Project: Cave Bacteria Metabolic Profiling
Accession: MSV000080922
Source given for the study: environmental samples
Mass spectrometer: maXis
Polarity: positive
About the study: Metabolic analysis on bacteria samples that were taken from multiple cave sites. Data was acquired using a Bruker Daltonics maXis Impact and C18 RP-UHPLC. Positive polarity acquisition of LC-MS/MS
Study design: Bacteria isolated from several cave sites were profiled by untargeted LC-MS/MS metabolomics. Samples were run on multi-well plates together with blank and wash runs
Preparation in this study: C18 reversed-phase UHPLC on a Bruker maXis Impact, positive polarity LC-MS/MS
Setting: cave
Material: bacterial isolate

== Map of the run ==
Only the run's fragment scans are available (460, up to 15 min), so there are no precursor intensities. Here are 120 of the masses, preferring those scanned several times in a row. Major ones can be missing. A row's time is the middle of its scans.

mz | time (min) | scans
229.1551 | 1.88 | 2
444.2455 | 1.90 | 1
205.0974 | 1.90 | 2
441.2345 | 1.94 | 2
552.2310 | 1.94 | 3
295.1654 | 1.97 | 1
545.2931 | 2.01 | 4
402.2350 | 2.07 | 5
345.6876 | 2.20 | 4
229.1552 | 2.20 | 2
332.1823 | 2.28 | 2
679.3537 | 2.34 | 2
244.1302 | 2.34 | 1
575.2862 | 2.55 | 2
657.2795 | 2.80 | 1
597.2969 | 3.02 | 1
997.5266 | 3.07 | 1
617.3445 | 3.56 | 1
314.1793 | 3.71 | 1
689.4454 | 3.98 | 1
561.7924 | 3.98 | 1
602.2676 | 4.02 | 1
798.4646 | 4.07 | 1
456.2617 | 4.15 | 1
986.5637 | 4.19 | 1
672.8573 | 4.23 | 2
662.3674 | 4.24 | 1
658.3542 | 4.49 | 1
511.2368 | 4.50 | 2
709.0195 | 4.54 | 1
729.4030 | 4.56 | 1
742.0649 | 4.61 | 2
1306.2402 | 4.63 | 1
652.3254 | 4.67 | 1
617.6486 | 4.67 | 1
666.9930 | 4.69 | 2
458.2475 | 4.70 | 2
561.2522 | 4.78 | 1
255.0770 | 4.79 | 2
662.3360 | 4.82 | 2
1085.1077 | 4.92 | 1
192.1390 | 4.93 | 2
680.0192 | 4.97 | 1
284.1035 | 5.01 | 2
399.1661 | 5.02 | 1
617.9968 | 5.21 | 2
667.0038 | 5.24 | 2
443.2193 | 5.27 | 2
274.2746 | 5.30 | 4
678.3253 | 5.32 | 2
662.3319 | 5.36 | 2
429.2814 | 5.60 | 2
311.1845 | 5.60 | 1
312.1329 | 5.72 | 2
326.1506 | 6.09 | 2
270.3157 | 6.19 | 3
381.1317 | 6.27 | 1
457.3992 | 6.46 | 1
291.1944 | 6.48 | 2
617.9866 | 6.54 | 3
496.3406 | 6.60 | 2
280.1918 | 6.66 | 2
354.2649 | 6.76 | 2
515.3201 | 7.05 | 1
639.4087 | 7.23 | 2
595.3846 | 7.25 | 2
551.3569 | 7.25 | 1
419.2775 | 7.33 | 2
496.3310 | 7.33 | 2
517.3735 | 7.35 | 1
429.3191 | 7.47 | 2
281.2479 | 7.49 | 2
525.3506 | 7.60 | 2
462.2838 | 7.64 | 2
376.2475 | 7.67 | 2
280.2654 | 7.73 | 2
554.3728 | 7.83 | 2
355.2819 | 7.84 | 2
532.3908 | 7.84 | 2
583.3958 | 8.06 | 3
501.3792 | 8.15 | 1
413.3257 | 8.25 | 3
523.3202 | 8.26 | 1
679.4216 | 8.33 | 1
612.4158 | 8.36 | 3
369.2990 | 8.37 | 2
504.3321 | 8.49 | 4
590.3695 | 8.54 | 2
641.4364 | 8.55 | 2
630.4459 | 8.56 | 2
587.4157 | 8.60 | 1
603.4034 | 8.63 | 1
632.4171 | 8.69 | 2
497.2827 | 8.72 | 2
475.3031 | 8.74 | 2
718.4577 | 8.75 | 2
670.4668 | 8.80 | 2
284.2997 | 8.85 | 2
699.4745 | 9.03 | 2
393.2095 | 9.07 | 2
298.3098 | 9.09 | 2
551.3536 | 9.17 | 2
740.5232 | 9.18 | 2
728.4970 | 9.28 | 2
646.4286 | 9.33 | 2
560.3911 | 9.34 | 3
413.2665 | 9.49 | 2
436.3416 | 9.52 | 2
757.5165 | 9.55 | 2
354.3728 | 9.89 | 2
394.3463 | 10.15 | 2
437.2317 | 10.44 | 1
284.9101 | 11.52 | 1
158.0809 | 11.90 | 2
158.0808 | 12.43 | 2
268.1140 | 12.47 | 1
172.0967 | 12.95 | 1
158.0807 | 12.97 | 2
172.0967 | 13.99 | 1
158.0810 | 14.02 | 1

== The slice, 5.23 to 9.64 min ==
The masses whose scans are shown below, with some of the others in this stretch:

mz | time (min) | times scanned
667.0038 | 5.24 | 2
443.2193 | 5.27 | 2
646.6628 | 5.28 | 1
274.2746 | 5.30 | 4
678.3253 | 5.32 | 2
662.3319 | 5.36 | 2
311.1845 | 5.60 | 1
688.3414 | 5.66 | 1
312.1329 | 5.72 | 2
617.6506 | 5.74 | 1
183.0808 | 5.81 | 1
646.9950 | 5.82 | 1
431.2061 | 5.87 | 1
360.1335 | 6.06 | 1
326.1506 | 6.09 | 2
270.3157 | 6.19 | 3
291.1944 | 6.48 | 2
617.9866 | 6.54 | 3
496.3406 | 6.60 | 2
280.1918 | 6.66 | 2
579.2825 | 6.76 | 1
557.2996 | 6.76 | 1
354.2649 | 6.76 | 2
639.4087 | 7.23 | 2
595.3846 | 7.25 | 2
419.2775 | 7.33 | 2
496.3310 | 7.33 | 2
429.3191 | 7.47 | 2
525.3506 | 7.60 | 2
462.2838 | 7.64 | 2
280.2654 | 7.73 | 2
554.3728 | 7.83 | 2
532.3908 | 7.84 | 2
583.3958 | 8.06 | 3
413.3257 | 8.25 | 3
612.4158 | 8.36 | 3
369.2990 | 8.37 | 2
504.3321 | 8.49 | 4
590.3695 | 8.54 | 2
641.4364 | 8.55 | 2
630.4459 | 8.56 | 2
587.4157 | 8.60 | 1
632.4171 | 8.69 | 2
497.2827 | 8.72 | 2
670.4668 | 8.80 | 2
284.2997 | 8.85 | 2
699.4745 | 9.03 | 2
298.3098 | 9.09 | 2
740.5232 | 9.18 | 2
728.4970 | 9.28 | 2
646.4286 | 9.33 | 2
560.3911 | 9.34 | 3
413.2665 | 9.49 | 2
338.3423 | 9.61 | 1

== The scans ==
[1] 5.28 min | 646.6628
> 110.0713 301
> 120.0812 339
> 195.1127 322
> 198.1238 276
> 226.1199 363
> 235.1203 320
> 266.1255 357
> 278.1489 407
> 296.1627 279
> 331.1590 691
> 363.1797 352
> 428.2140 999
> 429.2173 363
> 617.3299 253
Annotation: No formula scored well. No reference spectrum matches.

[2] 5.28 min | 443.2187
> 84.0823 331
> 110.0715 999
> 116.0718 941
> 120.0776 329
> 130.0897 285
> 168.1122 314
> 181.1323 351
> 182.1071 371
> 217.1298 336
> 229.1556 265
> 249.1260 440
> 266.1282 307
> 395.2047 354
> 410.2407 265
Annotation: Fragments with one fitting formula: 116.0718 C5H10NO2+, 84.0823 C5H10N+. No formula scored well. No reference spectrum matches.

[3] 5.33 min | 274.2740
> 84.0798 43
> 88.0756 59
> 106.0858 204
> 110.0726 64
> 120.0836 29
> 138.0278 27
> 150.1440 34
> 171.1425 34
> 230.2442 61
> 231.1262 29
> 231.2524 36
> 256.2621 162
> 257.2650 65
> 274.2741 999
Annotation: Best ion formula, uncertain: C16H36NO2+.

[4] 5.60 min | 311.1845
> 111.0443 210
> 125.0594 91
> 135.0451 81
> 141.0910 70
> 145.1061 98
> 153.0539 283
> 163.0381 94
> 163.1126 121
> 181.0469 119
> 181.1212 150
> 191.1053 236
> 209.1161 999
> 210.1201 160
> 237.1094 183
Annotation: C17H27O5+; most likely C17H26O5 as [M+H]+. No structure assigned.
Assigned peaks:
209.1161 = C12H17O3+ loss of C5H10O2
191.1053 = C12H15O2+ loss of C5H12O3
181.1212 = C11H17O2+ loss of C6H10O3
163.1126 = C11H15O+ loss of C6H12O4
163.0381 = C9H7O3+
153.0539 = C8H9O3+ loss of C9H18O2
141.0910 = C8H13O2+ loss of C9H14O3
135.0451 = C8H7O2+ loss of C9H20O3
125.0594 = C7H9O2+ loss of C10H18O3
111.0443 = C6H7O2+

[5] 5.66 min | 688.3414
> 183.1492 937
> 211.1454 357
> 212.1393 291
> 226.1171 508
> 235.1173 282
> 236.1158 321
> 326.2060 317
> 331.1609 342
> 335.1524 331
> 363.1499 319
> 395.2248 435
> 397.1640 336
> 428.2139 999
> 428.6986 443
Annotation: No formula scored well. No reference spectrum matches.

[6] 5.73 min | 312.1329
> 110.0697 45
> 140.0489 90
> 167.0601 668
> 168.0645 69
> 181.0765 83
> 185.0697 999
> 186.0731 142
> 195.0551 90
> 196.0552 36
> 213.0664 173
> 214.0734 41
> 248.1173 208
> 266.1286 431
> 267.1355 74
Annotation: Tentatively CC(C)C(NC(=O)c1cc2c(cn1)[nH]c1ccccc12)C(=O)O (C17H17N3O3, [M+H]+).
Ranked candidates for C17H17N3O3 [M+H]+:
CC(C)C(NC(=O)c1cc2c(cn1)[nH]c1ccccc12)C(=O)O (56%)
CC(C)C(NC(=O)c1nccc2c1[nH]c1ccccc12)C(=O)O (in silico) (5%)
none of these (39%)
Assigned peaks:
266.1286 = C16H16N3O+ loss of CH2O2
248.1173 = C16H14N3+ loss of CH2O2 + H2O
213.0664 = C12H9N2O2+ loss of C5H9NO
195.0551 = C12H7N2O+ loss of C5H11NO2
185.0697 = C11H9N2O+ loss of C6H9NO2
181.0765 = C12H9N2+ loss of C5H9NO3
167.0601 = C11H7N2+ loss of C6H11NO3
140.0489 = C10H6N+ loss of C7H12N2O3
110.0697 = C5H8N3+

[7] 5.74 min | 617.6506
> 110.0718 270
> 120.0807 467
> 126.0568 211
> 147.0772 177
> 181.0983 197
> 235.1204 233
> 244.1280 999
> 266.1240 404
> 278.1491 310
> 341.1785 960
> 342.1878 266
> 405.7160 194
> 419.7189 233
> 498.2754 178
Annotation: Fragments with one fitting formula: 126.0568 C6H8NO2+. No formula scored well. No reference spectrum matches.

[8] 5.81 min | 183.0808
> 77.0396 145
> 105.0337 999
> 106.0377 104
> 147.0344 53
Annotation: [M+H]+ of C13H10O, probably Benzophenone, O=C(c1ccccc1)c1ccccc1. Class: Benzene and substituted derivatives.
Ranked candidates for C13H10O [M+H]+:
Benzophenone, O=C(c1ccccc1)c1ccccc1 (85%)
none of these (15%)
Assigned peaks:
105.0337 = C7H5O+ benzoyl
77.0396 = C6H5+ phenyl

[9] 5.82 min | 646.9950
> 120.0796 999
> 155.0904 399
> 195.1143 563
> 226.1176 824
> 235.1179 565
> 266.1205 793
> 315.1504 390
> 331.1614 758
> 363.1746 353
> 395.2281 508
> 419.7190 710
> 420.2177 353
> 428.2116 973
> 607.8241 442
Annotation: No formula scored well. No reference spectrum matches.

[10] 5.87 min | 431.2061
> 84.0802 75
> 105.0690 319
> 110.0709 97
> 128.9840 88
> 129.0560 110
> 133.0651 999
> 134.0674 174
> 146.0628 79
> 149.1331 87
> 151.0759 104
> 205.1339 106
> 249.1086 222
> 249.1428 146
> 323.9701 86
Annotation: Best ion formula, uncertain: C24H31O7+. This scan alone may not settle the call.
Assigned peaks:
151.0759 = C9H11O2+
149.1331 = C11H17+
133.0651 = C9H9O+
129.0560 = C6H9O3+
105.0690 = C8H9+

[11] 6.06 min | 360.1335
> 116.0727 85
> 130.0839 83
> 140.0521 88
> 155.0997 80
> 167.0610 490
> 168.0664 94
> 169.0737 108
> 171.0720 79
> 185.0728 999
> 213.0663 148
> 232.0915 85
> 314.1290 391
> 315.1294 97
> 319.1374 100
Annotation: Best ion formula, uncertain: C21H18N3O3+.
Assigned peaks:
314.1290 = C20H16N3O+ loss of CH2O2
213.0663 = C12H9N2O2+ loss of C9H9NO
185.0728 = C11H9N2O+ loss of C10H9NO2
167.0610 = C11H7N2+ loss of C10H11NO3

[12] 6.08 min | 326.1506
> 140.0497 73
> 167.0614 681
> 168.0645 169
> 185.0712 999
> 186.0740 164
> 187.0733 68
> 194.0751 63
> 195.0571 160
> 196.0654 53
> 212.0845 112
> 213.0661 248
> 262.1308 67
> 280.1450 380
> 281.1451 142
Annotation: C18H20N3O3+; most likely C18H19N3O3 as [M+H]+. No structure assigned.
Ranked candidates for C18H19N3O3 [M+H]+:
CC(C)CC(NC(=O)c1cc2c(cn1)[nH]c1ccccc12)C(=O)O (51%)
CCC(C)C(NC(=O)c1cc2c(cn1)[nH]c1ccccc12)C(=O)O (7%)
none of these (42%)
Assigned peaks:
280.1450 = C17H18N3O+ loss of CH2O2
213.0661 = C12H9N2O2+ loss of C6H11NO
195.0571 = C12H7N2O+ loss of C6H13NO2
185.0712 = C11H9N2O+ loss of C7H11NO2
167.0614 = C11H7N2+ loss of C7H13NO3
140.0497 = C10H6N+ loss of C8H14N2O3

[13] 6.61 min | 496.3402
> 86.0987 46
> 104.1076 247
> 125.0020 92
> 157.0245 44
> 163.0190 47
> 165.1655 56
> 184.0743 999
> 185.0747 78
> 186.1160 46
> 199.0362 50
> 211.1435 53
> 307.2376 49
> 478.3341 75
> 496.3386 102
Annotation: Fragments are those of a lysophosphatidylcholine. Mass fits LPC 16:0, C24H50NO7P, as [M+H]+.
Assigned peaks:
496.3386 = C24H51NO7P+ (precursor)
478.3341 = C24H49NO6P+ loss of H2O
307.2376 = C16H36O3P+ loss of C8H15NO4
211.1435 = C9H24O3P+
199.0362 = C5H12O6P+
165.1655 = C12H21+
157.0245 = C3H10O5P+
104.1076 = C5H14NO+

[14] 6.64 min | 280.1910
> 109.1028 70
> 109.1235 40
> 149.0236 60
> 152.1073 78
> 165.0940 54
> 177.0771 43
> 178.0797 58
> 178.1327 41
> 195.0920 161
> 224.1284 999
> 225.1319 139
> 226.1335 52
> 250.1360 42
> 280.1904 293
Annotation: C16H26NO3+; most likely C16H25NO3 as [M+H]+. No structure assigned.
Ranked candidates for C16H25NO3 [M+H]+:
Axomadol, COc1cccc(C2(O)CC(O)CCC2CN(C)C)c1 (15%)
none of these (85%)
Assigned peaks:
280.1904 = C16H26NO3+ (precursor)
224.1284 = C12H18NO3+ loss of C4H8
152.1073 = C9H14NO+ loss of C7H12O2
149.0236 = C8H5O3+
109.1028 = C8H13+ loss of C8H13NO3

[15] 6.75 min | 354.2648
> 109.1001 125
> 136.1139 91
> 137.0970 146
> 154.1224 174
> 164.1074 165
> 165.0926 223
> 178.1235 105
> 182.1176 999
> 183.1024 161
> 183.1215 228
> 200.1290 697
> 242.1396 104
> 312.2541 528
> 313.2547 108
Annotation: The ion is C20H36NO4+.
Assigned peaks:
312.2541 = C18H34NO3+ loss of C2H2O
242.1396 = C12H20NO4+ loss of C8H16
200.1290 = C10H18NO3+ loss of C10H18O
183.1024 = C10H15O3+ loss of C10H21NO
182.1176 = C10H16NO2+ loss of C10H20O2
178.1235 = C11H16NO+ loss of C9H20O3
165.0926 = C10H13O2+ loss of C10H23NO2
164.1074 = C10H14NO+ loss of C10H22O3
154.1224 = C9H16NO+
137.0970 = C9H13O+
136.1139 = C9H14N+
109.1001 = C8H13+

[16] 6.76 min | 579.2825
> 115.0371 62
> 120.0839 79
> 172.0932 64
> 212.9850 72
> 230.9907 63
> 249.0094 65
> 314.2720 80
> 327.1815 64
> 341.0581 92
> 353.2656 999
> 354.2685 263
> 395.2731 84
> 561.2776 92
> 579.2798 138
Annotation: Tentatively the lipid SQMG 16:0 (C25H48O11S, [M+Na]+).
Assigned peaks:
579.2798 = C25H48NaO11S+ (precursor)
395.2731 = C21H40NaO5+ loss of C4H8O6S
249.0094 = C8H9O7S+
115.0371 = C3H8NaO3+

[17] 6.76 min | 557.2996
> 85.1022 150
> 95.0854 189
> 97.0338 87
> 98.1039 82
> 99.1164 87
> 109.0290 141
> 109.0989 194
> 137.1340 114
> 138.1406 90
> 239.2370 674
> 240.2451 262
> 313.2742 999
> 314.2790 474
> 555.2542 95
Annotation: Appears at about the same time as scan 16, and the two masses fit one molecule, C25H48O11S, as [M+Na]+ there and [M+H]+ here. Tentatively the lipid SQMG 16:0 (C25H48O11S, [M+H]+).
Assigned peaks:
313.2742 = C19H37O3+
239.2370 = C16H31O+
137.1340 = C10H17+
109.0290 = C6H5O2+
99.1164 = C7H15+
95.0854 = C7H11+
85.1022 = C6H13+

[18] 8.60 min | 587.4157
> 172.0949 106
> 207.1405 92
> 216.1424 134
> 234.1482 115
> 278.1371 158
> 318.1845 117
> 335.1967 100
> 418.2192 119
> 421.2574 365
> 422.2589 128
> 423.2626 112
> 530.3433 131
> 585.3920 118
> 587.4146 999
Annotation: No formula scored well. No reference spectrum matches.

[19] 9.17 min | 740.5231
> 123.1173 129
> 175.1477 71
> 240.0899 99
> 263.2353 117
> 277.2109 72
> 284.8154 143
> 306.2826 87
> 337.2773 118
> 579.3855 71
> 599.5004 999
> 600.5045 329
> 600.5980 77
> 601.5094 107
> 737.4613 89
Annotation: PE 36:4, C41H74NO8P, [M+H]+; phosphatidylethanolamine by its class-specific fragments.
Assigned peaks:
599.5004 = C39H67O4+ loss of C2H8NO4P
306.2826 = C20H36NO+
263.2353 = C18H31O+
175.1477 = C13H19+
123.1173 = C9H15+

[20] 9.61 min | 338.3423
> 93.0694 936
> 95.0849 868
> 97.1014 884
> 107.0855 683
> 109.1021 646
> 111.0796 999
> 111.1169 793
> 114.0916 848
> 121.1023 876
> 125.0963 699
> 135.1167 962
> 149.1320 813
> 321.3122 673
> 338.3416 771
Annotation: [M+H]+ of FA 22:1 amide, C22H43NO.
Assigned peaks:
338.3416 = C22H44NO+ (precursor)
321.3122 = C22H41O+ loss of NH3
149.1320 = C11H17+
135.1167 = C10H15+
125.0963 = C8H13O+
121.1023 = C9H13+
114.0916 = C6H12NO+
111.1169 = C8H15+
111.0796 = C7H11O+
109.1021 = C8H13+
107.0855 = C8H11+
97.1014 = C7H13+
95.0849 = C7H11+
93.0694 = C7H9+

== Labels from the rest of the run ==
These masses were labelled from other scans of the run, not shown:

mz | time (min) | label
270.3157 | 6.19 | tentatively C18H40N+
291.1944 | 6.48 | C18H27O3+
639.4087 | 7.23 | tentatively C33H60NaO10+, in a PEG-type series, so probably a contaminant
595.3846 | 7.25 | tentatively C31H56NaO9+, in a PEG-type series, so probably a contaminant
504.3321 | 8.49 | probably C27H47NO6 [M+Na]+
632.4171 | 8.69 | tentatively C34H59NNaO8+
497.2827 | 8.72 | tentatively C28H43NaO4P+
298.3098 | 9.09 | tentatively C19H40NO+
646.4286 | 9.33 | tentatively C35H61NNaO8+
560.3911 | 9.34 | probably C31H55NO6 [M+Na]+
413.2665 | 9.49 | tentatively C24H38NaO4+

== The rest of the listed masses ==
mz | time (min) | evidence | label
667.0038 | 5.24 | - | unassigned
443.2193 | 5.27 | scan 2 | unassigned
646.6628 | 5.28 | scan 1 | unassigned
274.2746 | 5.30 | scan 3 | tentatively C16H36NO2+
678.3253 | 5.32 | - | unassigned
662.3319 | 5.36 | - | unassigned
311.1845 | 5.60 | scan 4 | probably C17H26O5 [M+H]+
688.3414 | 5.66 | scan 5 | unassigned
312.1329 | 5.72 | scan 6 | tentatively CC(C)C(NC(=O)c1cc2c(cn1)[nH]c1ccccc12)C(=O)O, C17H17N3O3 [M+H]+
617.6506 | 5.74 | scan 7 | unassigned
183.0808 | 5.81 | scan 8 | likely Benzophenone, C13H10O [M+H]+, usually a lab contaminant
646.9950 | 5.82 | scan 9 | unassigned
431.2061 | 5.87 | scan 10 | tentatively C24H31O7+
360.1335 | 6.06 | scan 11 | tentatively C21H18N3O3+
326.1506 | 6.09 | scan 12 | probably C18H19N3O3 [M+H]+
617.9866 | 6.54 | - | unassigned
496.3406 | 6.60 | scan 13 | LPC 16:0, C24H50NO7P [M+H]+
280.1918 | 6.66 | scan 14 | probably C16H25NO3 [M+H]+
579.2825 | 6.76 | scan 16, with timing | probably [M+Na]+ of the molecule that gives 557.2996 (tentatively SQMG 16:0)
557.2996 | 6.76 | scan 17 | tentatively SQMG 16:0, C25H48O11S [M+H]+
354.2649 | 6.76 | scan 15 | C20H36NO4+
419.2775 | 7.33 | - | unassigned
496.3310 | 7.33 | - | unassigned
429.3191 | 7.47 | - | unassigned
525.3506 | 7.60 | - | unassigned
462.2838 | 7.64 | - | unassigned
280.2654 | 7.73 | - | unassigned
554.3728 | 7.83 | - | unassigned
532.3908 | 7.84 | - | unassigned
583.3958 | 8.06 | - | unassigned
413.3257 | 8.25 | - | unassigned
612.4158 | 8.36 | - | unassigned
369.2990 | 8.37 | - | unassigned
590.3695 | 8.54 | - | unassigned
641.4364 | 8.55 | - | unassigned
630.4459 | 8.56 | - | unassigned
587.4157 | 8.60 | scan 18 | unassigned
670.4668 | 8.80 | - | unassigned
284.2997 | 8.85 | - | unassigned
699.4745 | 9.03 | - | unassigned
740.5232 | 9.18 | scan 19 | PE 36:4, C41H74NO8P [M+H]+
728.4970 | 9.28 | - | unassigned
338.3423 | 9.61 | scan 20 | FA 22:1 amide, C22H43NO [M+H]+, usually a lab contaminant

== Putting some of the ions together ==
- At 6.76 min, 2 masses probably come from one molecule, tentatively SQMG 16:0 (C25H48O11S): 557.2996 [M+H]+ and 579.2825 [M+Na]+.